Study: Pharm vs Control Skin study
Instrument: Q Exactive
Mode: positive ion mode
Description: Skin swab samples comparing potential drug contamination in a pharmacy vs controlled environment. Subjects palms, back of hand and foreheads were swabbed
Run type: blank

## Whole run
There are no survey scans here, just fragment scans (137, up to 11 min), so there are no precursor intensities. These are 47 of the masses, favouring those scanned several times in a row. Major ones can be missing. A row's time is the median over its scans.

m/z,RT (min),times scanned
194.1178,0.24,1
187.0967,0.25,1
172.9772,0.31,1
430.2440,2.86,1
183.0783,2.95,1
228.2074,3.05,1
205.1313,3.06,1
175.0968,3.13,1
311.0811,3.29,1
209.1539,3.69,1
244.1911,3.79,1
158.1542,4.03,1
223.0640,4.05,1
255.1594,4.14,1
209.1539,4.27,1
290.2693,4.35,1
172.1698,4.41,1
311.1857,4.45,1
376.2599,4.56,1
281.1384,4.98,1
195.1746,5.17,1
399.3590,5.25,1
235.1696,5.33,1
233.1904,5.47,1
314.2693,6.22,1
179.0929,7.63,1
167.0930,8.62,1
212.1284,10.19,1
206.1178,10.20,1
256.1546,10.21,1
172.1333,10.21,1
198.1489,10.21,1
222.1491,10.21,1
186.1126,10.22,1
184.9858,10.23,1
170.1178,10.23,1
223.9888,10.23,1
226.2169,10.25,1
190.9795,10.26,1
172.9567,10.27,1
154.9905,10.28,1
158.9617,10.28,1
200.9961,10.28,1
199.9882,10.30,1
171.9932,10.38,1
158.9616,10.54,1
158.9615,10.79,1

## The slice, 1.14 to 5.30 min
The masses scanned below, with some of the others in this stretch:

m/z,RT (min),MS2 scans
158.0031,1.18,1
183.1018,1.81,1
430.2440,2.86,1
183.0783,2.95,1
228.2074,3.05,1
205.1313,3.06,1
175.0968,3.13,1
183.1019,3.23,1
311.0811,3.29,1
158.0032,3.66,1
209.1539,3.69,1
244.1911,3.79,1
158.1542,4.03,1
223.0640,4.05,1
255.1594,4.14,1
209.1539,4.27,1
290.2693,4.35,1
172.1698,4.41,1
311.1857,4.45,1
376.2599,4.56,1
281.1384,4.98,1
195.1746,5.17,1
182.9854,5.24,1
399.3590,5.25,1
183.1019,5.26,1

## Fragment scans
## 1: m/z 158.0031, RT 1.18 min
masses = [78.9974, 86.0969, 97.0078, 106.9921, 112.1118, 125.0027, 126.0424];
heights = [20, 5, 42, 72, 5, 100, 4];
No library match. Formula: undetermined.

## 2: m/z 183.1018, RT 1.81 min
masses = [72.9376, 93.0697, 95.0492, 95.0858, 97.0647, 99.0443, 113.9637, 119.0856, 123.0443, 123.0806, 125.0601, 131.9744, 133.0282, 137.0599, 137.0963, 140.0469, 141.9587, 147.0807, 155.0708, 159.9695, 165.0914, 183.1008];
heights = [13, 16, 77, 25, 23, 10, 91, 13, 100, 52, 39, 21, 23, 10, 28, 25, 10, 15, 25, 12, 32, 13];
Ion C10H15O3+, likely [M+H]+ of C10H14O3; structure open.
Assigned peaks: 93.0697 = C7H9+ loss of C3H6O3; 95.0492 = C6H7O+ loss of C4H8O2; 95.0858 = C7H11+ loss of C3H4O3; 97.0647 = C6H9O+ loss of C4H6O2; 99.0443 = C5H7O2+ loss of C5H8O; 119.0856 = C9H11+ loss of CH2O2 + H2O; 123.0443 = C7H7O2+ loss of C3H8O; 123.0806 = C8H11O+ loss of C2H4O2; 125.0601 = C7H9O2+ loss of C3H6O; 137.0599 = C8H9O2+ loss of C2H6O; 137.0963 = C9H13O+ loss of CH2O2; 140.0469 = C7H8O3+•; 147.0807 = C10H11O+ loss of 2 H2O; 155.0708 = C8H11O3+ loss of C2H4; 165.0914 = C10H13O2+ loss of H2O; 183.1008 = precursor

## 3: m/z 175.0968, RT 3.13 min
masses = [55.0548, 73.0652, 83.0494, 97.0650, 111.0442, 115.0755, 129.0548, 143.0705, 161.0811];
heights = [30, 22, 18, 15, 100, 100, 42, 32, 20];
Likely Dimethyl adipate, COC(=O)CCCCC(=O)OC (C8H14O4, [M+H]+).
Assigned peaks: 55.0548 = C4H7+; 73.0652 = C4H9O+; 83.0494 = C5H7O+ loss of C3H8O3; 97.0650 = C6H9O+ loss of C2H6O3; 111.0442 = C6H7O2+; 115.0755 = C6H11O2+ loss of C2H4O2; 129.0548 = C6H9O3+ loss of C2H6O; 143.0705 = C7H11O3+ loss of CH4O; 161.0811 = C7H13O4+ loss of CH2
Structure candidates for C8H14O4 [M+H]+, most likely first: 0.76 Dimethyl adipate, COC(=O)CCCCC(=O)OC; 0.24 something else

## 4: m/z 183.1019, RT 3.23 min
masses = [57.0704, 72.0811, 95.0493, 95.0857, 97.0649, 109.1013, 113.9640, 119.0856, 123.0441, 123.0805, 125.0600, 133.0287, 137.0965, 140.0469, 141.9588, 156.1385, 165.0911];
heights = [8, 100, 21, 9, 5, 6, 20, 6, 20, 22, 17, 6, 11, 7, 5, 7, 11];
The ion is C10H15O3+. Much of the strong signal is not assigned to this ion.

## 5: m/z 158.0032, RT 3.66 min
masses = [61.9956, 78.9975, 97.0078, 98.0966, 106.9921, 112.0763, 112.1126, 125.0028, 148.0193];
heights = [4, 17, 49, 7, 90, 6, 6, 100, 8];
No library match. Formula: undetermined.

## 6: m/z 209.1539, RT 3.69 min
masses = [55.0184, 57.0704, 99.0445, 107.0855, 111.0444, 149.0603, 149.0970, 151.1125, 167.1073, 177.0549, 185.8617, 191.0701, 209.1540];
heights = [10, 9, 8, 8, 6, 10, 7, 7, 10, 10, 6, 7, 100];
Ion C13H21O2+, likely [M+H]+ of C13H20O2; structure open.
Assigned peaks: 55.0184 = C3H3O+; 57.0704 = C4H9+; 99.0445 = C5H7O2+; 107.0855 = C8H11+; 111.0444 = C6H7O2+ loss of C7H14; 149.0970 = C10H13O+ loss of C3H8O; 151.1125 = C10H15O+ loss of C3H6O; 167.1073 = C10H15O2+ loss of C3H6; 209.1540 = precursor
Structure candidates for C13H20O2 [M+H]+, most likely first: 0.32 4-Heptyloxyphenol, CCCCCCCOc1ccc(O)cc1; 0.06 4-methyl-2-(4-prop-1-en-2-ylcyclohexen-1-yl)-1,3-dioxolane, C=C(C)C1CC=C(C2OCC(C)O2)CC1; 0.62 something else

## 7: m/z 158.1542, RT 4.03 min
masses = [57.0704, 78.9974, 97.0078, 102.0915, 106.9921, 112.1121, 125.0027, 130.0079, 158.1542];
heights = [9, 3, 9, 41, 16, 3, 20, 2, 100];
Ion C9H20NO+, likely [M+H]+ of C9H19NO; structure open.
Assigned peaks: 57.0704 = C4H9+; 102.0915 = C5H12NO+ loss of C4H8; 112.1121 = C7H14N+ loss of C2H6O; 158.1542 = precursor

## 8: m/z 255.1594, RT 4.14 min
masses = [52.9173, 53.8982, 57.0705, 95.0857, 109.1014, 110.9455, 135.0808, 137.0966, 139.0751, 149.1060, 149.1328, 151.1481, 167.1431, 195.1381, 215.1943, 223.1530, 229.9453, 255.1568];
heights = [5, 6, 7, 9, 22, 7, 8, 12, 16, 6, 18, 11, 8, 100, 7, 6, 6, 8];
Ion C14H23O4+, likely [M+H]+ of C14H22O4; structure open.
Assigned peaks: 57.0705 = C4H9+; 95.0857 = C7H11+; 109.1014 = C8H13+; 135.0808 = C9H11O+; 137.0966 = C9H13O+; 139.0751 = C8H11O2+; 149.1328 = C11H17+; 151.1481 = C11H19+; 167.1431 = C11H19O+ loss of C3H4O3; 195.1381 = C12H19O2+ loss of C2H4O2; 255.1568 = precursor

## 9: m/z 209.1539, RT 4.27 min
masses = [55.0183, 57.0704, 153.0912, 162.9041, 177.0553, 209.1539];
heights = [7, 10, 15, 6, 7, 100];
Ion C13H21O2+, likely [M+H]+ of C13H20O2; structure open.
Assigned peaks: 55.0183 = C3H3O+; 57.0704 = C4H9+; 153.0912 = C9H13O2+ loss of C4H8; 209.1539 = precursor
Structure candidates for C13H20O2 [M+H]+, most likely first: 0.13 Phenol, 4-butoxy-2,3,6-trimethyl-, CCCCOc1cc(C)c(O)c(C)c1C; 0.03 2-Butyl-5-propylresorcinol, CCCCc1c(O)cc(CCC)cc1O; 0.84 something else

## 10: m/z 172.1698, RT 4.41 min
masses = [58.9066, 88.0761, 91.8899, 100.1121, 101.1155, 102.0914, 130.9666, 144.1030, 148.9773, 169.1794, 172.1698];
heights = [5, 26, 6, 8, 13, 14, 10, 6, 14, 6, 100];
Ion C10H22NO+, likely [M+H]+ of C10H21NO; structure open.

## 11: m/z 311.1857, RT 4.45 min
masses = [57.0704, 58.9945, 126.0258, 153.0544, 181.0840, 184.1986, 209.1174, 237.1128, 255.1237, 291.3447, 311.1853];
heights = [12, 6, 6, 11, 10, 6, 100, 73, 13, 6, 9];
Ion C17H27O5+, likely [M+H]+ of C17H26O5; structure open.
Assigned peaks: 57.0704 = C4H9+; 153.0544 = C8H9O3+; 209.1174 = C12H17O3+; 237.1128 = C13H17O4+ loss of C4H10O; 255.1237 = C13H19O5+ loss of C4H8; 311.1853 = precursor

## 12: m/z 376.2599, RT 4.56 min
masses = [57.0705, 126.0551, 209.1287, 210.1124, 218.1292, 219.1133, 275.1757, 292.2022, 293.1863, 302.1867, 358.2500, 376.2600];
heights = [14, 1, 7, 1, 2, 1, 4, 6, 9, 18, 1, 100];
Likely CC(C)(C)C(=O)Nc1cc(NC(=O)C(C)(C)C)cc(NC(=O)C(C)(C)C)c1 (C21H33N3O3, [M+H]+). Likely class: Benzene and substituted derivatives.
Assigned peaks: 57.0705 = C4H9+; 126.0551 = C6H8NO2+; 209.1287 = C11H17N2O2+; 210.1124 = C11H16NO3+; 218.1292 = C12H16N3O+; 219.1133 = C12H15N2O2+; 275.1757 = C16H23N2O2+; 292.2022 = C16H26N3O2+ loss of C5H8O; 293.1863 = C16H25N2O3+ loss of C5H9N; 302.1867 = C17H24N3O2+ loss of C4H10O; 358.2500 = C21H32N3O2+ loss of H2O; 376.2600 = precursor
Structure candidates for C21H33N3O3 [M+H]+, most likely first: 0.75 CC(C)(C)C(=O)Nc1cc(NC(=O)C(C)(C)C)cc(NC(=O)C(C)(C)C)c1; 0.25 something else

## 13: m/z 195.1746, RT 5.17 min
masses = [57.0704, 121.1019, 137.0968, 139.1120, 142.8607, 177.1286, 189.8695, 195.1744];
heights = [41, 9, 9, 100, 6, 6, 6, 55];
Ion C13H23O+, likely [M+H]+ of C13H22O; structure open.
Assigned peaks: 57.0704 = C4H9+; 121.1019 = C9H13+ loss of C4H10O; 137.0968 = C9H13O+ loss of C4H10; 139.1120 = C9H15O+ loss of C4H8; 195.1744 = precursor

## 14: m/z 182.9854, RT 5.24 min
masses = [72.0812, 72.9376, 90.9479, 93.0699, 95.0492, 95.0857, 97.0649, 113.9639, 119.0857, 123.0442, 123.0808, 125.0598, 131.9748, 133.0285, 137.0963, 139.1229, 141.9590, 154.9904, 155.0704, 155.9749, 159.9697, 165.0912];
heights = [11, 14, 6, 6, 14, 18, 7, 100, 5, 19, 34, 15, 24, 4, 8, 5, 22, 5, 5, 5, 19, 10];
Likely inorganic or metal-containing ion. A better scan would help confirm this.

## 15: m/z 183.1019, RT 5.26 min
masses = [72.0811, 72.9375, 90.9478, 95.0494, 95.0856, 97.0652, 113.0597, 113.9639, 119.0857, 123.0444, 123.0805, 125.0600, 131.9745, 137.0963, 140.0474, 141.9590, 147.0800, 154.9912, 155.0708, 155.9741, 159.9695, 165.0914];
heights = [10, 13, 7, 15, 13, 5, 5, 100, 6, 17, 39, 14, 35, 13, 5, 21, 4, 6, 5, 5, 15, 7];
Ion C10H15O3+, likely [M+H]+ of C10H14O3; structure open. Much of the strong signal is not assigned to this ion.

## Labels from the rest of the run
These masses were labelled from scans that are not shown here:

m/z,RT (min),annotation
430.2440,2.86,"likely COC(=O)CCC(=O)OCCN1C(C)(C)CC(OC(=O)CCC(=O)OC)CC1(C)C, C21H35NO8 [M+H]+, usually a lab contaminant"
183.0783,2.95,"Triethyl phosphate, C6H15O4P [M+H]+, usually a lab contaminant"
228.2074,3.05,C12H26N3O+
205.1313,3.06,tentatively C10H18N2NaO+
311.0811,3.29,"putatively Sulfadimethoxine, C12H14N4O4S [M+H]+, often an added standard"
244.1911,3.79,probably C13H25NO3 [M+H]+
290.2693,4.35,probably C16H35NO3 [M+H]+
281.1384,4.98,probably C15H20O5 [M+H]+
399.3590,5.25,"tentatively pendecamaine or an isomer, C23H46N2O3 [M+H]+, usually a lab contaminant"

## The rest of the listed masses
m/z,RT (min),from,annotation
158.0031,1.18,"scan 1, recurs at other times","unassigned (perhaps background, or a peak's tail)"
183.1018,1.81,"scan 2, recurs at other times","probably C10H14O3 [M+H]+ (perhaps background, or a peak's tail)"
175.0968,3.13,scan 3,"likely Dimethyl adipate, C8H14O4 [M+H]+, usually a lab contaminant"
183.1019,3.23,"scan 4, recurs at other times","probably C10H15O3+ (the spectrum may be mixed) (perhaps background, or a peak's tail)"
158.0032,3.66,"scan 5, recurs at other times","unassigned (perhaps background, or a peak's tail)"
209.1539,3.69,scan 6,probably C13H20O2 [M+H]+
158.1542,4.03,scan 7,probably C9H19NO [M+H]+
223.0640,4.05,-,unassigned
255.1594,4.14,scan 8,probably C14H22O4 [M+H]+
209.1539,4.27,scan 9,probably C13H20O2 [M+H]+
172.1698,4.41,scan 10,probably C10H21NO [M+H]+
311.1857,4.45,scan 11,probably C17H26O5 [M+H]+
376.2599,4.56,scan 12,"likely CC(C)(C)C(=O)Nc1cc(NC(=O)C(C)(C)C)cc(NC(=O)C(C)(C)C)c1, C21H33N3O3 [M+H]+, usually a lab contaminant"
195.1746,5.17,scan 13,probably C13H22O [M+H]+
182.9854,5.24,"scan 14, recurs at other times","probably an inorganic or metal-containing ion (perhaps background, or a peak's tail)"
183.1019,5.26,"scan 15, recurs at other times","probably C10H14O3 [M+H]+ (the spectrum may be mixed) (perhaps background, or a peak's tail)"